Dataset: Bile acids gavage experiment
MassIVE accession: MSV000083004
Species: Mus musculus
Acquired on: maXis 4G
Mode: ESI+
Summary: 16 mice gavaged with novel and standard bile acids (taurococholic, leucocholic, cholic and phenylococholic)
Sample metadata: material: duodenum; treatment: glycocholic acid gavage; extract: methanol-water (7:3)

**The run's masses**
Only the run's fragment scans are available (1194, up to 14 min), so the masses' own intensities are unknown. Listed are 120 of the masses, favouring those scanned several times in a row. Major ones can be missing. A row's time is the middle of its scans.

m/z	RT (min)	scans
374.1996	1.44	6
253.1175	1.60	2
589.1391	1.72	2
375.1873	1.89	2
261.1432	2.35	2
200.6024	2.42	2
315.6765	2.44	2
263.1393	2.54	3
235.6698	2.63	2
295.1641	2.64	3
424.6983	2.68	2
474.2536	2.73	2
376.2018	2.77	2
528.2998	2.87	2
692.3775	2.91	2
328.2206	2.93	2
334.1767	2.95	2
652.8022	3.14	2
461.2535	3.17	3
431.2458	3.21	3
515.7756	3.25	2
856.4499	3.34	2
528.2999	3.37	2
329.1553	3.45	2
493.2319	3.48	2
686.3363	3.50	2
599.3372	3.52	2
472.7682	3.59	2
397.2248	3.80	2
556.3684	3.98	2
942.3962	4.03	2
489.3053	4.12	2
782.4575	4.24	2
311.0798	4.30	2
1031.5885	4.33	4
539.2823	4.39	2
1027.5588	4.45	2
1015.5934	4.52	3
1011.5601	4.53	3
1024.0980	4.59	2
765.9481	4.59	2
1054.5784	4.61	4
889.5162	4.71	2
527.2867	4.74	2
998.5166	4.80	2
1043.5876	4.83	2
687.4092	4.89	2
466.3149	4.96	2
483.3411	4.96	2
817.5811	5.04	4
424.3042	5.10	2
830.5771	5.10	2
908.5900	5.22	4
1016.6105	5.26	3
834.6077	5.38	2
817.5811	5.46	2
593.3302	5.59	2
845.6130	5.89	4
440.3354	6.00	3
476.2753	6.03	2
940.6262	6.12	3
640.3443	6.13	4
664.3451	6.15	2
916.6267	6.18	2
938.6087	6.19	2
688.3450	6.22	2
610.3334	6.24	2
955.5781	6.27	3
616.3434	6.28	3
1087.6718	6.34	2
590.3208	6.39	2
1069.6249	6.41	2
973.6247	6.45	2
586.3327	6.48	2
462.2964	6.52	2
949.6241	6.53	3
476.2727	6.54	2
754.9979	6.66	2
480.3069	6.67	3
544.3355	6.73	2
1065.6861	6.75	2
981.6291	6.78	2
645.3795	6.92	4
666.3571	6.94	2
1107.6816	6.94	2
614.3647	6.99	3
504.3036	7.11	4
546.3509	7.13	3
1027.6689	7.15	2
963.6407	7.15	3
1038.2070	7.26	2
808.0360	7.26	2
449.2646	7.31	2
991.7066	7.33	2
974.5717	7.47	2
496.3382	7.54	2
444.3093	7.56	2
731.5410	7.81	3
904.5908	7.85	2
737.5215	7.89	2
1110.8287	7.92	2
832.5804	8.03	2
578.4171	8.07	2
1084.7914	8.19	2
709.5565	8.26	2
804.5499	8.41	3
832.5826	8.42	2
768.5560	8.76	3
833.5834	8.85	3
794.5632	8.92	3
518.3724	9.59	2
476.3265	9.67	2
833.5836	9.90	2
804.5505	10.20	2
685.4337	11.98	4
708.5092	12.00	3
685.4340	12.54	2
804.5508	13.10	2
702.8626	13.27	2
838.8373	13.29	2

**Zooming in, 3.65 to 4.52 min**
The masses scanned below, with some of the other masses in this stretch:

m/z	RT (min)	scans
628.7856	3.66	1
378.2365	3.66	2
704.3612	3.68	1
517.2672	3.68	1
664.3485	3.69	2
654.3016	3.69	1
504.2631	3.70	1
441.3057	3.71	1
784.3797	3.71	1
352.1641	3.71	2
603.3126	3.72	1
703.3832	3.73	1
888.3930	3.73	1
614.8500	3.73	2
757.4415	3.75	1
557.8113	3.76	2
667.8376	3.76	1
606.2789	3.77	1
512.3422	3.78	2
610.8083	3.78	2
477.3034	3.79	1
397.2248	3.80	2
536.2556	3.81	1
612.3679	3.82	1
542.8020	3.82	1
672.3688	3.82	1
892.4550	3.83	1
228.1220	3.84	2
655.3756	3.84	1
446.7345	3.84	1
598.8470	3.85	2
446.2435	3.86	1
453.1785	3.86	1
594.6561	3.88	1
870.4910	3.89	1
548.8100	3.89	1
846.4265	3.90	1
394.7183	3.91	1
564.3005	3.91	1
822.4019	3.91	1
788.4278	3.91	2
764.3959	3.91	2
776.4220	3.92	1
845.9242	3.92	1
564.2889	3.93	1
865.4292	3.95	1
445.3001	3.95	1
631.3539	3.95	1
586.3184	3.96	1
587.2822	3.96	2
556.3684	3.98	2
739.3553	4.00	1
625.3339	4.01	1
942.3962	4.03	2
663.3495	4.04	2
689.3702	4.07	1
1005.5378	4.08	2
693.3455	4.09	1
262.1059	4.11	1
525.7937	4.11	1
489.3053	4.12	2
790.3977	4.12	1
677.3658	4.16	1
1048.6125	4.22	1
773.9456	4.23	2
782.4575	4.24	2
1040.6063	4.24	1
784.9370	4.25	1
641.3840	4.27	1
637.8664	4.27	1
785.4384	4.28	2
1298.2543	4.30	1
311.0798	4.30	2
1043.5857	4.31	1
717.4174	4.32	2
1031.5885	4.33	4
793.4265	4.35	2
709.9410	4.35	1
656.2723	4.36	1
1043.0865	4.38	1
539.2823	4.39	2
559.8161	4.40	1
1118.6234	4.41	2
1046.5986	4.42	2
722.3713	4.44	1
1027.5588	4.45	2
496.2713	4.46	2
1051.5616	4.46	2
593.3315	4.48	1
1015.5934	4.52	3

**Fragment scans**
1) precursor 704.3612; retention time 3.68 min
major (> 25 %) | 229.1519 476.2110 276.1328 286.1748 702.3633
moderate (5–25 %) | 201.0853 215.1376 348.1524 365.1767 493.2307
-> Best ion formula, uncertain: C33H50N7O10+. This scan alone may not settle the call.
Fragment ions: 201.0853: C6H11N5O3+•

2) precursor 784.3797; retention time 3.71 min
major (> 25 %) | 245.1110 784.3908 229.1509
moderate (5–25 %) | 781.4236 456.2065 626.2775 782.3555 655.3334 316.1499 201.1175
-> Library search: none. No formula scored well.

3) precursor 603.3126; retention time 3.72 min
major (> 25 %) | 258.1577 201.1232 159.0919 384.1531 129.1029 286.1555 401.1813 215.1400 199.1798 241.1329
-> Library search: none. No formula scored well. Small ions: 159.0919 C10H11N2+, 129.1029 C6H13N2O+.

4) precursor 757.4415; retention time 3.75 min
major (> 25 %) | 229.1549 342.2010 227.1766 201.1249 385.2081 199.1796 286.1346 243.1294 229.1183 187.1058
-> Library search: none. No formula scored well.

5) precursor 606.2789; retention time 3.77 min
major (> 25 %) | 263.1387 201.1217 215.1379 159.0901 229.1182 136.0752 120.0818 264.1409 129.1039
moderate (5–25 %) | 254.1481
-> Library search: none. No formula scored well.

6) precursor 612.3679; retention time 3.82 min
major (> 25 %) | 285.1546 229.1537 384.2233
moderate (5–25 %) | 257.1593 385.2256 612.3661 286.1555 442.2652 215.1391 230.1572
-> C28H50N7O8+; most likely C28H49N7O8 as [M+H]+. No structure assigned. This scan alone may not settle the call.
Fragment ions: 215.1391: C10H19N2O3+; 229.1537: C11H21N2O3+; 384.2233: C17H30N5O5+; 442.2652: C20H36N5O6+ loss of C8H14N2O2; 612.3661: C28H50N7O8+ precursor

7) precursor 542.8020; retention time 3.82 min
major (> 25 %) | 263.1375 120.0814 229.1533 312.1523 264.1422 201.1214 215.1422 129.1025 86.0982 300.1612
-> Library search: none. No formula scored well. Small ions: 129.1025 C6H13N2O+, 120.0814 C8H10N+.

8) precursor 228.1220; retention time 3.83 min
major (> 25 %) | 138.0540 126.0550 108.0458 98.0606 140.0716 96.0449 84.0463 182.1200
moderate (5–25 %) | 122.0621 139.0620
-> Best ion formula, uncertain: C11H18NO4+. The call may need more than this one scan.
Fragment ions: 96.0449: C5H6NO+ loss of C6H12O3; 98.0606: C5H8NO+ loss of C6H10O3; 126.0550: C6H8NO2+ loss of C5H10O2; 138.0540: C7H8NO2+ loss of C4H10O2; 139.0620: C7H9NO2+•

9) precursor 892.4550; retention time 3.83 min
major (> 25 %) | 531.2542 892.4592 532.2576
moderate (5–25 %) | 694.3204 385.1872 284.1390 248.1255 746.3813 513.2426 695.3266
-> [M+H]+ of C44H61N9O11; probably CC(C)C(N)C(=O)NC(C(=O)NC(Cc1ccc(O)cc1)C(=O)N1CCCC1C(=O)NC(Cc1c[nH]c2ccccc12)C(=O)NC(C(=O)NC(CCC(N)=O)C(=O)O)C(C)O)C(C)C or a near isomer. Likely class: Polypeptides.
Fragment ions: 248.1255: C10H14N7O+; 284.1390: C16H18N3O2+; 746.3813: C34H52N9O10+ loss of C10H10O; 892.4592: C44H62N9O11+ precursor

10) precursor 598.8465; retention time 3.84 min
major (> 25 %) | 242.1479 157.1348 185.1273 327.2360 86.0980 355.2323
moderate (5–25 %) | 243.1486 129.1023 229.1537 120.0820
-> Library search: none. No formula scored well. Small ions: 129.1023 C6H13N2O+.

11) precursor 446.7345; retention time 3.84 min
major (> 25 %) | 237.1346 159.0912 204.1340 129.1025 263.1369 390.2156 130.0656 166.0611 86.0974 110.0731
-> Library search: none. No formula scored well. Small ions: 159.0912 C10H11N2+, 130.0656 C9H8N+, 129.1025 C6H13N2O+.

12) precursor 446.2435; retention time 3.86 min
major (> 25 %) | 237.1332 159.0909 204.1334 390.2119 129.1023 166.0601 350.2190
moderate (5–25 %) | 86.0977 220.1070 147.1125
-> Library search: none. No formula scored well. Small ions: 166.0601 C7H8N3O2+, 159.0909 C10H11N2+, 147.1125 C6H15N2O2+, 129.1023 C6H13N2O+.

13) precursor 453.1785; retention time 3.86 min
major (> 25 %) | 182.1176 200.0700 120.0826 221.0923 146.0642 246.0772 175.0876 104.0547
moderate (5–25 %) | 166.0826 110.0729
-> C20H29N4O6S+; most likely C20H28N4O6S as [M+H]+. No structure assigned.
Fragment ions: 146.0642: C6H12NOS+; 166.0826: C4H12N3O4+; 182.1176: C10H16NO2+; 221.0923: C11H13N2O3+; 246.0772: C13H12NO4+
Ranked candidates for C20H28N4O6S [M+H]+: CSCCC(NC(C)=O)C(=O)NC(CC(N)=O)C(=O)NC(Cc1ccccc1)C(=O)O (in silico) 0.23; other 0.77

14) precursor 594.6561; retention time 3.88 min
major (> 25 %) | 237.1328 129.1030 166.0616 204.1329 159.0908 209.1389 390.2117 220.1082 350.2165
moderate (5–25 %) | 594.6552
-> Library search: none. No formula scored well. Small ions: 159.0908 C10H11N2+, 129.1030 C6H13N2O+.

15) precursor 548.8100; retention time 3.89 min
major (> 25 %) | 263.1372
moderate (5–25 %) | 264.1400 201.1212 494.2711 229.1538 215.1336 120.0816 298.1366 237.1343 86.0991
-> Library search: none. No formula scored well. Small ions: 120.0816 C8H10N+.

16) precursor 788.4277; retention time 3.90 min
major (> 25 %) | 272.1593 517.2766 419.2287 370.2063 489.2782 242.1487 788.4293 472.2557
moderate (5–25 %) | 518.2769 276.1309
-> Best ion formula, uncertain: C37H58N9O10+.
Fragment ions: 272.1593: C12H22N3O4+; 788.4293: C37H58N9O10+ precursor

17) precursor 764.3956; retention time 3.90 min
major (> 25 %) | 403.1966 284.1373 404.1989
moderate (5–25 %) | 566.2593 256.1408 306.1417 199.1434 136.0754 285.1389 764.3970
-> [M+H]+ of C39H53N7O9; probably CC(C)C(N)C(=O)NC(C(=O)NC(Cc1ccc(O)cc1)C(=O)N1CCCC1C(=O)NC(Cc1c[nH]c2ccccc12)C(=O)NC(C(=O)O)C(C)O)C(C)C or a near isomer. Likely class: Polypeptides.
Fragment ions: 136.0754: C8H10NO+; 199.1434: C10H19N2O2+; 256.1408: C10H18N5O3+; 764.3970: C39H54N7O9+ precursor

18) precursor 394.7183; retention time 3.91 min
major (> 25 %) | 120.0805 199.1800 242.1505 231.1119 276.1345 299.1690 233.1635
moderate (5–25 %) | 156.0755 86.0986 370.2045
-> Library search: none. No formula scored well. Small ions: 120.0805 C8H10N+.

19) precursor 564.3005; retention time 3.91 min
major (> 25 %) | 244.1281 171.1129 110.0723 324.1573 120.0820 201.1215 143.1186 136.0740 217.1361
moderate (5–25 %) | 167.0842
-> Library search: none. No formula scored well. Small ions: 171.1129 C8H15N2O2+, 143.1186 C7H15N2O+.

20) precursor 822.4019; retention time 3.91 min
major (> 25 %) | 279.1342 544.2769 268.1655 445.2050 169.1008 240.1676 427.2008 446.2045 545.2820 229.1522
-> C41H56N7O11+; most likely C41H55N7O11 as [M+H]+. No structure assigned.
Fragment ions: 169.1008: C13H13+; 240.1676: C7H22N5O4+; 268.1655: C13H22N3O3+; 427.2008: C27H27N2O3+

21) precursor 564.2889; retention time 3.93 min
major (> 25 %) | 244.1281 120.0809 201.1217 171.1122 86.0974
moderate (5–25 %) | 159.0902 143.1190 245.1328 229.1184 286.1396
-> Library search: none. No formula scored well. Small ions: 120.0809 C8H10N+.

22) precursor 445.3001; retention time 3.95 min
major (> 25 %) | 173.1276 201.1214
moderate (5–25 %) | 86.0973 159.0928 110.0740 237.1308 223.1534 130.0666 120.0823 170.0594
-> Best ion formula, uncertain: C21H41N4O6+.
Fragment ions: 86.0973: C5H12N+; 170.0594: C11H8NO+; 173.1276: C8H17N2O2+; 223.1534: C10H23O5+

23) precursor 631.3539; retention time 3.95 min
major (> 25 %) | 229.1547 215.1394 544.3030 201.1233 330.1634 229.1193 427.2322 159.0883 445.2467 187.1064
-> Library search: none. No formula scored well.

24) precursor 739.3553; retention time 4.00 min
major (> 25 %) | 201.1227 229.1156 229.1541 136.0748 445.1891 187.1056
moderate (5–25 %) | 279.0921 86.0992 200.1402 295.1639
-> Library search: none. No formula scored well.

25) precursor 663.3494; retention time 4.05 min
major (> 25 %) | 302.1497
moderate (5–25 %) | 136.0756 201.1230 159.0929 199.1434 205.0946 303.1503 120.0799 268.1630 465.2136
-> [M+H]+ of C35H46N6O7; probably Tynorphin, CC(C)C(N)C(=O)NC(C(=O)NC(Cc1ccc(O)cc1)C(=O)N1CCCC1C(=O)NC(Cc1c[nH]c2ccccc12)C(=O)O)C(C)C or a near isomer. Likely class: Polypeptides. This scan alone may not settle the call.
Fragment ions: 120.0799: C8H10N+; 136.0756: C8H10NO+; 199.1434: C10H19N2O2+; 201.1230: C9H17N2O3+; 302.1497: C16H20N3O3+; 465.2136: C25H29N4O5+ loss of C10H18N2O2

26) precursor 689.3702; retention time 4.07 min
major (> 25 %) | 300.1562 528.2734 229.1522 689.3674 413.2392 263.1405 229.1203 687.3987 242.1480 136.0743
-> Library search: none. No formula scored well.

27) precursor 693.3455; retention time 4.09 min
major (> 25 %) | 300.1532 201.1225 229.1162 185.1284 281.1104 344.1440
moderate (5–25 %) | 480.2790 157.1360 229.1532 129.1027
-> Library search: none. No formula scored well. Small ions: 129.1027 C6H13N2O+.

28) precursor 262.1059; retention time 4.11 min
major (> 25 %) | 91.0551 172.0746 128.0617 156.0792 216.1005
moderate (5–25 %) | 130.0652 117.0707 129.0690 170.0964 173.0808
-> C14H16NO4+; most likely C14H15NO4 as [M+H]+. No structure assigned. This scan alone may not settle the call.
Fragment ions: 91.0551: C7H7+ loss of C7H9NO4; 117.0707: C9H9+ loss of C5H7NO4; 128.0617: C10H8+•; 129.0690: C10H9+ loss of C4H7NO4; 130.0652: C9H8N+ loss of C5H8O4; 170.0964: C12H12N+ loss of C2H4O4; 172.0746: C11H10NO+ loss of C3H6O3

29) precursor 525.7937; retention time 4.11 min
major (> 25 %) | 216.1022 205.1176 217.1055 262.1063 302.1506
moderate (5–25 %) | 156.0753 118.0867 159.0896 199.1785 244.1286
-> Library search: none. No formula scored well. Small ions: 118.0867 C5H12NO2+.

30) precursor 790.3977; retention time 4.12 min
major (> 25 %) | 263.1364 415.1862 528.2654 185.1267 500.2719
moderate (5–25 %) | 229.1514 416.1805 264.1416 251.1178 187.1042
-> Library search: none. No formula scored well.

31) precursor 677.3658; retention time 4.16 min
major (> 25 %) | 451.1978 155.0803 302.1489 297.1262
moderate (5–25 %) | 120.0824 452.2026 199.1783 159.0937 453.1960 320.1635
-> C33H53N6O7S+; most likely C33H52N6O7S as [M+H]+. No structure assigned. Likely class: Polypeptides.
Fragment ions: 155.0803: C5H9N5O+•; 451.1978: C16H31N6O7S+

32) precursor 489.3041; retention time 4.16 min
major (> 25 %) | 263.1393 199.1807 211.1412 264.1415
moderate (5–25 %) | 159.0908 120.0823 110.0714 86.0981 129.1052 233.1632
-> Best ion formula, uncertain: C26H41N4O5+.
Fragment ions: 110.0714: C5H8N3+; 159.0908: C10H11N2+; 199.1807: C11H23N2O+; 263.1393: C14H19N2O3+

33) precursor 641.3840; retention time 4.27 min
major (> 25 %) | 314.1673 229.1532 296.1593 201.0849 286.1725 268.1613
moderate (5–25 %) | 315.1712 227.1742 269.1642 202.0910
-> Best ion formula, uncertain: C30H53N6O9+.
Fragment ions: 201.0849: C6H11N5O3+•; 268.1613: C8H22N5O5+; 269.1642: C17H21N2O+; 286.1725: C8H24N5O6+; 296.1593: C14H22N3O4+; 314.1673: C9H24N5O7+

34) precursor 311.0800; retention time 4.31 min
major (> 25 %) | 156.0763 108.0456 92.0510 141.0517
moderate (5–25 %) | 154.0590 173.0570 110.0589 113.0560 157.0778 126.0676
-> Likely Sulfadimethoxine, COc1cc(NS(=O)(=O)c2ccc(N)cc2)nc(OC)n1 (C12H14N4O4S, [M+H]+).
Fragment ions: 110.0589: C4H6N4+•; 156.0763: C6H10N3O2+ loss of C6H5NO2S
Ranked candidates for C12H14N4O4S [M+H]+: Sulfadimethoxine, COc1cc(NS(=O)(=O)c2ccc(N)cc2)nc(OC)n1 0.77; Sulfadoxine, COc1ncnc(NS(=O)(=O)c2ccc(N)cc2)c1OC 0.08; sulphamoprine, COc1cc(OC)nc(NS(=O)(=O)c2ccc(N)cc2)n1 0.07; other 0.08

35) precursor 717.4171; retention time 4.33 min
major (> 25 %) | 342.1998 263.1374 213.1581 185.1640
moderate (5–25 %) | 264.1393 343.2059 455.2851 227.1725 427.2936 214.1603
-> C36H57N6O9+; most likely C36H56N6O9 as [M+H]+. No structure assigned.
Fragment ions: 185.1640: C10H21N2O+; 455.2851: C22H39N4O6+

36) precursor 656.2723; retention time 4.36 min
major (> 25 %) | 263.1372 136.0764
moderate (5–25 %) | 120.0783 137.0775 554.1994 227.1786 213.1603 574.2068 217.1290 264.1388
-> Best ion formula, uncertain: C32H42N5O8S+.
Fragment ions: 136.0764: C8H10NO+; 213.1603: C11H21N2O2+; 217.1290: C8H17N4O3+; 227.1786: C17H23+

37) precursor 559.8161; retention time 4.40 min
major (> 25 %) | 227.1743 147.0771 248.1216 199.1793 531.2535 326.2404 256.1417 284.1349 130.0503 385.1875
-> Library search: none. No formula scored well. Small ions: 130.0503 C5H8NO3+.

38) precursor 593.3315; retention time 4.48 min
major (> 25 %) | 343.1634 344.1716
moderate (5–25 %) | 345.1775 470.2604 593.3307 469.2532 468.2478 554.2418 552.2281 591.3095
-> C33H45N4O6+; most likely C33H44N4O6 as [M+H]+. No structure assigned. Likely class: Tetrapyrroles and derivatives.
Fragment ions: 343.1634: C19H23N2O4+; 344.1716: C19H24N2O4+•; 468.2478: C26H34N3O5+ loss of C7H11NO; 593.3307: C33H45N4O6+ precursor
Ranked candidates for C33H44N4O6 [M+H]+: CCC1=C(C)C(Cc2[nH]c(C=C3N=C(CC4NC(=O)C(C)C4CC)C(C)=C3CCC(=O)O)c(CCC(=O)O)c2C)NC1=O (in silico) 0.16; other 0.84

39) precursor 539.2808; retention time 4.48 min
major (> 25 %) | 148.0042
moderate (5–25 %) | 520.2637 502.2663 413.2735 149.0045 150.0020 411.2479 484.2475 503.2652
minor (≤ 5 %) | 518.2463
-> Best ion formula, uncertain: C26H45NNaO7S+. What was isolated is the M+1 isotope of that ion.

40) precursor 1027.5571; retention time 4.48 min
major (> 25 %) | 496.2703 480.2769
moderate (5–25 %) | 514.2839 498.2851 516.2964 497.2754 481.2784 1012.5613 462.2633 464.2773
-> Best ion formula, uncertain: C52H87N2O14S2+. Another ion of the same compound would help confirm this.
Fragment ions: 462.2633: C29H36NO4+

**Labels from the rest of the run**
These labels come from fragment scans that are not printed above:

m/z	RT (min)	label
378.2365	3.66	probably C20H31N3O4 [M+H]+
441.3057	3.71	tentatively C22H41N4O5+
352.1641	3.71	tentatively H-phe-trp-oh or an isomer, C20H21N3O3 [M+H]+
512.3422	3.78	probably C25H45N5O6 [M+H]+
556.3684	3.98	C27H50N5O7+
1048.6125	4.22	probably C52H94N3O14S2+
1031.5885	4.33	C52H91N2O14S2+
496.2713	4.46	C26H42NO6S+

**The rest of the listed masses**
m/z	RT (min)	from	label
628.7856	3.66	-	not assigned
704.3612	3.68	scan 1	tentatively C33H50N7O10+
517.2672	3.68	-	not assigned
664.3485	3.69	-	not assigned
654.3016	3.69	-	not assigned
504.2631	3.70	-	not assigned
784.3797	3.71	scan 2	not assigned
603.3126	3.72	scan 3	not assigned
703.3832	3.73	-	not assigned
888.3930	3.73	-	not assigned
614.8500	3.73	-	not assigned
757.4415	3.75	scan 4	not assigned
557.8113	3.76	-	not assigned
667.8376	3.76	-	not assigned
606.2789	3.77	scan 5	not assigned
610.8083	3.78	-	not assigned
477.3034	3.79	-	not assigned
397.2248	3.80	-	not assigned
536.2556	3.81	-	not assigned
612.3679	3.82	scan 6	probably C28H49N7O8 [M+H]+
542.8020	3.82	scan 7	not assigned
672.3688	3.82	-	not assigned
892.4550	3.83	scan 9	likely CC(C)C(N)C(=O)NC(C(=O)NC(Cc1ccc(O)cc1)C(=O)N1CCCC1C(=O)NC(Cc1c[nH]c2ccccc12)C(=O)NC(C(=O)NC(CCC(N)=O)C(=O)O)C(C)O)C(C)C or an isomer, C44H61N9O11 [M+H]+
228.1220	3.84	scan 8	tentatively C11H18NO4+
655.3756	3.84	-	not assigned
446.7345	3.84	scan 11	not assigned
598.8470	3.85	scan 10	not assigned
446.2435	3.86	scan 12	not assigned
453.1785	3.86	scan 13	probably C20H28N4O6S [M+H]+
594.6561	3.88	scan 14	not assigned
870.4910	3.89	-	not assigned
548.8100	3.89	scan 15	not assigned
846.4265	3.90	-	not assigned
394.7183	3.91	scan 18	not assigned
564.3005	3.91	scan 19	not assigned
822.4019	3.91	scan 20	probably C41H55N7O11 [M+H]+
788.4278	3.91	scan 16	tentatively C37H58N9O10+
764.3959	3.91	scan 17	likely CC(C)C(N)C(=O)NC(C(=O)NC(Cc1ccc(O)cc1)C(=O)N1CCCC1C(=O)NC(Cc1c[nH]c2ccccc12)C(=O)NC(C(=O)O)C(C)O)C(C)C or an isomer, C39H53N7O9 [M+H]+
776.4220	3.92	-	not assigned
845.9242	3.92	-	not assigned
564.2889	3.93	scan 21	not assigned
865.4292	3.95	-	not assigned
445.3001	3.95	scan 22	tentatively C21H41N4O6+
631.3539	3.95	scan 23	not assigned
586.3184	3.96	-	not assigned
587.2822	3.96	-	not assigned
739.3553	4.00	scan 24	not assigned
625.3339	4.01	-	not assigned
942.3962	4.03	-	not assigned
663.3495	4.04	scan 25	likely Tynorphin or an isomer, C35H46N6O7 [M+H]+
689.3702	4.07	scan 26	not assigned
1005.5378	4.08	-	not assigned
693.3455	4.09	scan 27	not assigned
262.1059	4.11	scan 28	probably C14H15NO4 [M+H]+
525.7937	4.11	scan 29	not assigned
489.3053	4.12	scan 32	tentatively C26H41N4O5+
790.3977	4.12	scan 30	not assigned
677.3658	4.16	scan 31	probably C33H52N6O7S [M+H]+
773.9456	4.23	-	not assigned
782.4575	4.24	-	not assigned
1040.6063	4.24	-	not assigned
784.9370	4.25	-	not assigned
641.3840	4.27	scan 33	tentatively C30H53N6O9+
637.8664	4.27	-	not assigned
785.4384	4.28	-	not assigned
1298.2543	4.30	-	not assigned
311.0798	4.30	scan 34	likely Sulfadimethoxine, C12H14N4O4S [M+H]+, often an added standard
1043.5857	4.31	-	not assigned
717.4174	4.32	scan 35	probably C36H56N6O9 [M+H]+
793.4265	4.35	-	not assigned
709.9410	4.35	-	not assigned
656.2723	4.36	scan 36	tentatively C32H42N5O8S+
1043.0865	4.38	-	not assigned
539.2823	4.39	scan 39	perhaps an isotope peak of C26H45NNaO7S+
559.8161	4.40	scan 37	not assigned
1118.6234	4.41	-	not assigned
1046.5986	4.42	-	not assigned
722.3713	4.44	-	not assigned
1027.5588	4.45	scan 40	tentatively C52H87N2O14S2+
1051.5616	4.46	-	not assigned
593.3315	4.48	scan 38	probably C33H44N4O6 [M+H]+
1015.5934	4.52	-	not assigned